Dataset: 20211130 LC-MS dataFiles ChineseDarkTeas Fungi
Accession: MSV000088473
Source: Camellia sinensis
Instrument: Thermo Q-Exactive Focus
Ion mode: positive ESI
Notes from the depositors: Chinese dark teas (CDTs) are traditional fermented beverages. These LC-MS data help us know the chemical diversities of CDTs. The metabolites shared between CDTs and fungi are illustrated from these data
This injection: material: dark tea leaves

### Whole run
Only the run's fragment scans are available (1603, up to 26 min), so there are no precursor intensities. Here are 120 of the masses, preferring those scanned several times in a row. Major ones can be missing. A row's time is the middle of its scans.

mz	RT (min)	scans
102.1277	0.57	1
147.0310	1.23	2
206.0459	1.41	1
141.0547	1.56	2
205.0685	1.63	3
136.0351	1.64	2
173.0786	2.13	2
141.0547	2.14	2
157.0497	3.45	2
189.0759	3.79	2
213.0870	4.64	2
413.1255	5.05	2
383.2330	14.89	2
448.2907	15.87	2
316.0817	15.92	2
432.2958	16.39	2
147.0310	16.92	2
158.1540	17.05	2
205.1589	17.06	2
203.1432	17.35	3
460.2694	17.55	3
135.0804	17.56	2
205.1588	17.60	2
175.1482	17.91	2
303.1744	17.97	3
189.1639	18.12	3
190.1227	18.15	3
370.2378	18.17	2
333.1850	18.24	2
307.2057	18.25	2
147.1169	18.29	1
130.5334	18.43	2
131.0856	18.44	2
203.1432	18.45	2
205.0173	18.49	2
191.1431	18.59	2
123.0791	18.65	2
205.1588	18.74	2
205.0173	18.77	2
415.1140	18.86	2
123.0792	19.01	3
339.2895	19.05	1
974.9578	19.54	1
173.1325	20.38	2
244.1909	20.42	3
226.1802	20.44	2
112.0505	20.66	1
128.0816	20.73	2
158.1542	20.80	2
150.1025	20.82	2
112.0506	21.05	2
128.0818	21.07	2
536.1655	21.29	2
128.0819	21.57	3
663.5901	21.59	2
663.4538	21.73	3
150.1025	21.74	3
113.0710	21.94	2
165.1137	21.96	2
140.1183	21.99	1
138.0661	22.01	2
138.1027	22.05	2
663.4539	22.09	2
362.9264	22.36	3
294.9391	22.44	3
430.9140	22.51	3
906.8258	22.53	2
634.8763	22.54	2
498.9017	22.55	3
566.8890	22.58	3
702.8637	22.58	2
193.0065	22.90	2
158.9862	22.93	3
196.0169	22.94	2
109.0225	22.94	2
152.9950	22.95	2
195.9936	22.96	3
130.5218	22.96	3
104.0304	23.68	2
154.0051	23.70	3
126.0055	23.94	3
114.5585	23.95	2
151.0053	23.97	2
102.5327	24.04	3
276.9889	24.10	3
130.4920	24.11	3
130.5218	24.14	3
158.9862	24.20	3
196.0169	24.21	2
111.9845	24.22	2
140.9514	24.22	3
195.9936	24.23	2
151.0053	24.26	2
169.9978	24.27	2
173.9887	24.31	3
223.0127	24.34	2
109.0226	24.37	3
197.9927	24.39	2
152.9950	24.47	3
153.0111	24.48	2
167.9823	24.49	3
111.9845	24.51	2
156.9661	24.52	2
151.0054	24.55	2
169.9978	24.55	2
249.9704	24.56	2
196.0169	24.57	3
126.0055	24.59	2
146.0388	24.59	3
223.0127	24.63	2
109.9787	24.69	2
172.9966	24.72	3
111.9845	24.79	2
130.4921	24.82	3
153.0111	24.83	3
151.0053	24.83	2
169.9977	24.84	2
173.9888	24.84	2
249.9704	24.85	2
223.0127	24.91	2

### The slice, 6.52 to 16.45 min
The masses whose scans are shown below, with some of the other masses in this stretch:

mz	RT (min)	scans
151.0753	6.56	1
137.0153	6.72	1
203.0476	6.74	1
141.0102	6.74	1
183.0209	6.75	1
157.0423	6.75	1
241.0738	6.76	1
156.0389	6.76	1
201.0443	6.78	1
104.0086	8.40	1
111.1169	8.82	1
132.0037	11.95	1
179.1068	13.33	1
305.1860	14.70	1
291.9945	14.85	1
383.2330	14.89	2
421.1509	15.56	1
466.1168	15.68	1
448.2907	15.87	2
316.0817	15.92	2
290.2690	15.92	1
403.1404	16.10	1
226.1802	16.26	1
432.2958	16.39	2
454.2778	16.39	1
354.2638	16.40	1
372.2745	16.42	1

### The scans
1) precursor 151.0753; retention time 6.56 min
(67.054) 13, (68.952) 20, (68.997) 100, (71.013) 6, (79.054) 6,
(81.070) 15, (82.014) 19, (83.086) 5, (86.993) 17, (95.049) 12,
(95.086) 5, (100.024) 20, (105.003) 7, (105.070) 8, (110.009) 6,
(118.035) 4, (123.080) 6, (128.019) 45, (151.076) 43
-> C9H11O2+; most likely C9H10O2 as [M+H]+. No structure assigned.
Structure candidates for C9H10O2 [M+H]+, most likely first: 3-methyl-7,9-dioxabicyclo[4.3.1]deca-1,3,5-triene, CC1=CC=C2CC(=C1)OCO2 (0.13); 4-ethenyl-5-methylbenzene-1,3-diol, C=Cc1c(C)cc(O)cc1O (0.05); 6-methyl-4-prop-1-enylpyran-2-one, CC=Cc1cc(C)oc(=O)c1 (0.04); something else (0.78)
Peaks: 151.076 C9H11O2+ (precursor); 123.080 C8H11O+ (loss of CO); 105.070 C8H9+ (loss of CH2O2); 95.086 C7H11+ (loss of C2O2); 95.049 C6H7O+ (loss of C3H4O); 81.070 C6H9+ (loss of C3H2O2); 79.054 C6H7+ (loss of C3H4O2); 71.013 C3H3O2+ (loss of C6H8); 68.997 C3HO2+ (loss of C6H10); 67.054 C5H7+ (loss of C4H4O2)

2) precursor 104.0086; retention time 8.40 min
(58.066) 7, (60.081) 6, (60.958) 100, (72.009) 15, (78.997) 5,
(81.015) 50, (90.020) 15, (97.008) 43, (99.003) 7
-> No formula scored well. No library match.

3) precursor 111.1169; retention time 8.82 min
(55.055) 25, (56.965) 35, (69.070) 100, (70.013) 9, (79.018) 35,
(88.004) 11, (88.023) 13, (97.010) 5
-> Tentative composition C8H15+. This spectrum alone may not be enough to confirm it.
Peaks: 69.070 C5H9+ (loss of C3H6); 55.055 C4H7+ (loss of C4H8)

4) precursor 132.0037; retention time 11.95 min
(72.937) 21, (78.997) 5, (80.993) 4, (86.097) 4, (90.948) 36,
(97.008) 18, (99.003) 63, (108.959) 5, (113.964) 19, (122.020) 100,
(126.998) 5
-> Reads as inorganic or metal-containing ion.

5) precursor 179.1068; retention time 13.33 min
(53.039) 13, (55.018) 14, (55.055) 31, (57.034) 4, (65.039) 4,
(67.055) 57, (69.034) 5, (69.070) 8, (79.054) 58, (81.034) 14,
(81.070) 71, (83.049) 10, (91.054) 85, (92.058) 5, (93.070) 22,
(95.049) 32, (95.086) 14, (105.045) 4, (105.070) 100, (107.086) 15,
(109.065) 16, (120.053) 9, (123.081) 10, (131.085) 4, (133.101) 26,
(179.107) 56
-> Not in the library, but it fragments like Perillaldehyde (C=C(C)C1CC=C(C=O)CC1) offset by +27.9949 = +CO. Likely C11H14O2, observed as [M+H]+.
Peaks: 179.107 C11H15O2+ (precursor); 133.101 C10H13+ (loss of CH2O2); 131.085 C10H11+ (loss of CH4O2); 123.081 C8H11O+ (loss of C3H4O); 109.065 C7H9O+ (loss of C4H6O); 107.086 C8H11+ (loss of C3H4O2); 105.070 C8H9+ (loss of C3H6O2); 95.086 C7H11+ (loss of C4H4O2); 95.049 C6H7O+ (loss of C5H8O); 93.070 C7H9+ (loss of C4H6O2); 91.054 C7H7+ (loss of C4H8O2); 83.049 C5H7O+ (loss of C6H8O); 81.070 C6H9+ (loss of C5H6O2); 81.034 C5H5O+ (loss of C6H10O); 79.054 C6H7+; 69.070 C5H9+; 69.034 C4H5O+; 67.055 C5H7+; 65.039 C5H5+; 57.034 C3H5O+; 55.055 C4H7+; 55.018 C3H3O+; 53.039 C4H5+

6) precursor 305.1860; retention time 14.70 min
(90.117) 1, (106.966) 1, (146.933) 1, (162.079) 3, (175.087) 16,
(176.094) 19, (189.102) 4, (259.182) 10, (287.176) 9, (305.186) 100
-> C17H25N2O3+; most likely C17H24N2O3 as [M+H]+. No structure assigned. Likely class: Benzimidazoles.
Peaks: 305.186 C17H25N2O3+ (precursor); 287.176 C17H23N2O2+ (loss of H2O); 259.182 C16H23N2O+ (loss of CH2O2); 189.102 C11H13N2O+; 176.094 C10H12N2O+•; 175.087 C10H11N2O+; 162.079 C9H10N2O+•

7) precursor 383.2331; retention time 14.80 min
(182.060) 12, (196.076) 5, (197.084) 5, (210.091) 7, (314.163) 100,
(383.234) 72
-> Tentative composition C23H31N2O3+.
Peaks: 383.234 C23H31N2O3+ (precursor); 314.163 C18H22N2O3+•; 210.091 C14H12NO+; 196.076 C13H10NO+; 182.060 C12H8NO+

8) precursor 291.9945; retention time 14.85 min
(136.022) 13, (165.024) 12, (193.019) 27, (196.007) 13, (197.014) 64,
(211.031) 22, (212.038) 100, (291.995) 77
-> Mass differences fit SO3 to 212.038. Ranked ion formulas (unconfirmed): C9H10NO6S2+ 0.79. The first would be C9H9NO6S2 as [M+H]+. Under C9H10NO6S2+: peaks explained: 212.038 C9H10NO3S+, 196.007 C8H6NO3S+, 136.022 C7H6NS+. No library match.

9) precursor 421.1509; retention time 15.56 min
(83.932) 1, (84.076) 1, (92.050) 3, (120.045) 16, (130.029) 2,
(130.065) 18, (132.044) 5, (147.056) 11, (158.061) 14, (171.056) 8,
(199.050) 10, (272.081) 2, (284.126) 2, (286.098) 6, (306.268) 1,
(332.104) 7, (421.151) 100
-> C22H21N4O5+; most likely C22H20N4O5 as [M+H]+. No structure assigned. Likely class: Carboxylic acids and derivatives.
Structure candidates for C22H20N4O5 [M+H]+, most likely first: Fumigatoside F, CC1NC2N(C1=O)c1ccccc1C2(O)CC(C(=O)O)n1cnc2ccccc2c1=O (0.41); something else (0.59)
Peaks: 421.151 C22H21N4O5+ (precursor); 332.104 C19H14N3O3+ (loss of C3H7NO2); 286.098 C18H12N3O+; 199.050 C11H7N2O2+; 171.056 C10H7N2O+; 158.061 C10H8NO+; 147.056 C8H7N2O+; 132.044 C8H6NO+; 130.065 C9H8N+; 120.045 C7H6NO+; 92.050 C6H6N+

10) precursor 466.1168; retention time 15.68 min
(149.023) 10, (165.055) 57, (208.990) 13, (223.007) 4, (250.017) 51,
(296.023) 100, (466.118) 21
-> C21H24NO9S+; most likely C21H23NO9S as [M+H]+. No structure assigned.
Peaks: 466.118 C21H24NO9S+ (precursor); 296.023 C12H10NO6S+; 250.017 C11H8NO4S+; 223.007 C10H7O4S+; 208.990 C9H5O4S+; 165.055 C9H9O3+; 149.023 C8H5O3+

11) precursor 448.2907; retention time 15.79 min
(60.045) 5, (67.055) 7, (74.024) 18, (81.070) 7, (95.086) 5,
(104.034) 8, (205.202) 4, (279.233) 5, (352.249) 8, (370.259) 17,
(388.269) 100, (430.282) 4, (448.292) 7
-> Best formula C22H41NO8 as [M+H]+; not identified further.
Peaks: 448.292 C22H42NO8+ (precursor); 388.269 C20H38NO6+ (loss of C2H4O2); 370.259 C20H36NO5+ (loss of C2H6O3); 352.249 C20H34NO4+; 279.233 C18H31O2+; 104.034 C3H6NO3+; 95.086 C7H11+; 81.070 C6H9+; 74.024 C2H4NO2+; 67.055 C5H7+; 60.045 C2H6NO+

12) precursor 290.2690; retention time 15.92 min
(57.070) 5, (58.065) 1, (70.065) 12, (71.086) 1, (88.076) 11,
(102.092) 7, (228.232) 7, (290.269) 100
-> Ion formula C16H36NO3+; adduct and structure open. Likely class: Organonitrogen compounds.
Peaks: 290.269 C16H36NO3+ (precursor); 228.232 C14H30NO+ (loss of C2H6O2); 102.092 C5H12NO+; 88.076 C4H10NO+; 71.086 C5H11+; 70.065 C4H8N+; 58.065 C3H8N+; 57.070 C4H9+

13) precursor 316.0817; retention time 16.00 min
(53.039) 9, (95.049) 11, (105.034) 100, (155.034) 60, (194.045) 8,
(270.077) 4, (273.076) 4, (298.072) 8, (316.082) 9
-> Ion formula C16H14NO6+; adduct and structure open.
Peaks: 316.082 C16H14NO6+ (precursor); 298.072 C16H12NO5+ (loss of H2O); 273.076 C15H13O5+ (loss of HNCO); 270.077 C15H12NO4+ (loss of CH2O2); 194.045 C9H8NO4+; 155.034 C7H7O4+; 105.034 C7H5O+; 95.049 C6H7O+; 53.039 C4H5+

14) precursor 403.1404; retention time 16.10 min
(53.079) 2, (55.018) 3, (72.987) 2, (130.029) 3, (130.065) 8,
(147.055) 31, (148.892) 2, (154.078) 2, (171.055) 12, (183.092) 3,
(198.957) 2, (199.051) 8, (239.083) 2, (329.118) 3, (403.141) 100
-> C22H19N4O4+; most likely C22H18N4O4 as [M+H]+. No structure assigned.
Structure candidates for C22H18N4O4 [M+H]+, most likely first: chaetominine, CC1C(=O)N2c3ccccc3C3(O)CC(n4cnc5ccccc5c4=O)C(=O)N1C23 (0.23); Tryptoquivaline F, CC1NC2N(C1=O)c1ccccc1C21CC(n2cnc3ccccc3c2=O)C(=O)O1 (0.11); something else (0.66)
Peaks: 403.141 C22H19N4O4+ (precursor); 199.051 C11H7N2O2+; 183.092 C12H11N2+; 171.055 C10H7N2O+; 147.055 C8H7N2O+; 130.065 C9H8N+; 55.018 C3H3O+

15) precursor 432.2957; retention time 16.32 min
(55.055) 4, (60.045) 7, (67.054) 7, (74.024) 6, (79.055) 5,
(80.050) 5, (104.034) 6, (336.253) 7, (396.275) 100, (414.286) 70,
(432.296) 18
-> Tentative composition C22H42NO7+.
Structure candidates for C22H41NO7 [M+H]+, most likely first: 4-acetyloxy-2-amino-3,5,14-trihydroxyicos-6-enoic acid, CCCCCCC(O)CCCCCCC=CC(O)C(OC(C)=O)C(O)C(N)C(=O)O (0.06); Sphingofungin C, CCCCCCC(O)CCCCCCC=CC(OC(C)=O)C(O)C(O)C(N)C(=O)O (0.04); something else (0.90)
Peaks: 432.296 C22H42NO7+ (precursor); 414.286 C22H40NO6+ (loss of H2O); 396.275 C22H38NO5+ (loss of 2 H2O); 336.253 C20H34NO3+; 104.034 C3H6NO3+; 80.050 C5H6N+; 79.055 C6H7+; 74.024 C2H4NO2+; 67.054 C5H7+; 60.045 C2H6NO+; 55.055 C4H7+

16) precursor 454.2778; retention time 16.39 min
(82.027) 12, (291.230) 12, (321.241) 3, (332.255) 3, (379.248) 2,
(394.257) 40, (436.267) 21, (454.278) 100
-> [M+Na]+ of C22H41NO7; a weak lead is Sphingofungin C, CCCCCCC(O)CCCCCCC=CC(OC(C)=O)C(O)C(O)C(N)C(=O)O or something close to it. Likely class: Fatty Acyls.
Structure candidates for C22H41NO7 [M+Na]+, most likely first: Sphingofungin C, CCCCCCC(O)CCCCCCC=CC(OC(C)=O)C(O)C(O)C(N)C(=O)O (0.39); 4-acetyloxy-2-amino-3,5,14-trihydroxyicos-6-enoic acid, CCCCCCC(O)CCCCCCC=CC(O)C(OC(C)=O)C(O)C(N)C(=O)O (0.06); something else (0.55)
Peaks: 454.278 C22H41NNaO7+ (precursor); 436.267 C22H39NNaO6+ (loss of H2O); 394.257 C20H37NNaO5+ (loss of C2H4O2); 379.248 C22H35O5+; 321.241 C18H34NaO3+; 291.230 C17H32NaO2+; 82.027 C2H5NNaO+

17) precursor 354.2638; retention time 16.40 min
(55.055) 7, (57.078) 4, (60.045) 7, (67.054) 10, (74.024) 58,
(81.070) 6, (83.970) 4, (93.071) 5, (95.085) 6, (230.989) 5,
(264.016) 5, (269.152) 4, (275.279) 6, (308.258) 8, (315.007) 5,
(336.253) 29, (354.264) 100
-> Ion formula C20H36NO4+; adduct and structure open.
Peaks: 354.264 C20H36NO4+ (precursor); 336.253 C20H34NO3+ (loss of H2O); 308.258 C19H34NO2+ (loss of CH2O2); 95.085 C7H11+; 93.071 C7H9+; 81.070 C6H9+; 74.024 C2H4NO2+; 67.054 C5H7+; 60.045 C2H6NO+; 55.055 C4H7+

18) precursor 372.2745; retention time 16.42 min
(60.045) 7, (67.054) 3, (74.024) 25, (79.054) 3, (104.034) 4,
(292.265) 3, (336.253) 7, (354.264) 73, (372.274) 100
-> Ion formula C20H38NO5+; adduct and structure open.
Peaks: 372.274 C20H38NO5+ (precursor); 354.264 C20H36NO4+ (loss of H2O); 336.253 C20H34NO3+ (loss of 2 H2O); 104.034 C3H6NO3+; 79.054 C6H7+; 74.024 C2H4NO2+; 67.054 C5H7+; 60.045 C2H6NO+

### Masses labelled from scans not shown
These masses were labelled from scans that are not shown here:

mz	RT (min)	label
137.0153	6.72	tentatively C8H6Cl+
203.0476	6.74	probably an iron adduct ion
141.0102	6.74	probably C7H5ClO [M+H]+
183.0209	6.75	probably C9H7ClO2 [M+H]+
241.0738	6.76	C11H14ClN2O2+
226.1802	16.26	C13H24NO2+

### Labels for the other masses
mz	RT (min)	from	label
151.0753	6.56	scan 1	probably C9H10O2 [M+H]+
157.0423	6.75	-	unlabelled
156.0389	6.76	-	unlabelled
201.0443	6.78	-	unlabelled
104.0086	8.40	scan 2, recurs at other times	unlabelled (perhaps background, or a peak's tail)
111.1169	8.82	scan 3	tentatively C8H15+
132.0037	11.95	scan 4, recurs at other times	probably an inorganic or metal-containing ion (perhaps background, or a peak's tail)
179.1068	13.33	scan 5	probably C11H14O2 [M+H]+
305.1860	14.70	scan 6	probably C17H24N2O3 [M+H]+
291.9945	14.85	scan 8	unlabelled
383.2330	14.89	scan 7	tentatively C23H31N2O3+
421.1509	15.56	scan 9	probably C22H20N4O5 [M+H]+
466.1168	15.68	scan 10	probably C21H23NO9S [M+H]+
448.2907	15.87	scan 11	probably C22H41NO8 [M+H]+
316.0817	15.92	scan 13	C16H14NO6+
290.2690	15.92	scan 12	C16H36NO3+
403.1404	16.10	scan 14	probably C22H18N4O4 [M+H]+
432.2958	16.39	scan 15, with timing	probably [M+H]+ of the molecule that gives 454.2778 (tentatively Sphingofungin C or an isomer)
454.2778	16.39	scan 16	tentatively Sphingofungin C or an isomer, C22H41NO7 [M+Na]+
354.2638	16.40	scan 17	C20H36NO4+
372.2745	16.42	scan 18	C20H38NO5+

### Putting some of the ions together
- At 16.39 min, 2 masses probably come from one molecule, tentatively Sphingofungin C or an isomer (C22H41NO7): 454.2778 [M+Na]+ and 432.2958 [M+H]+.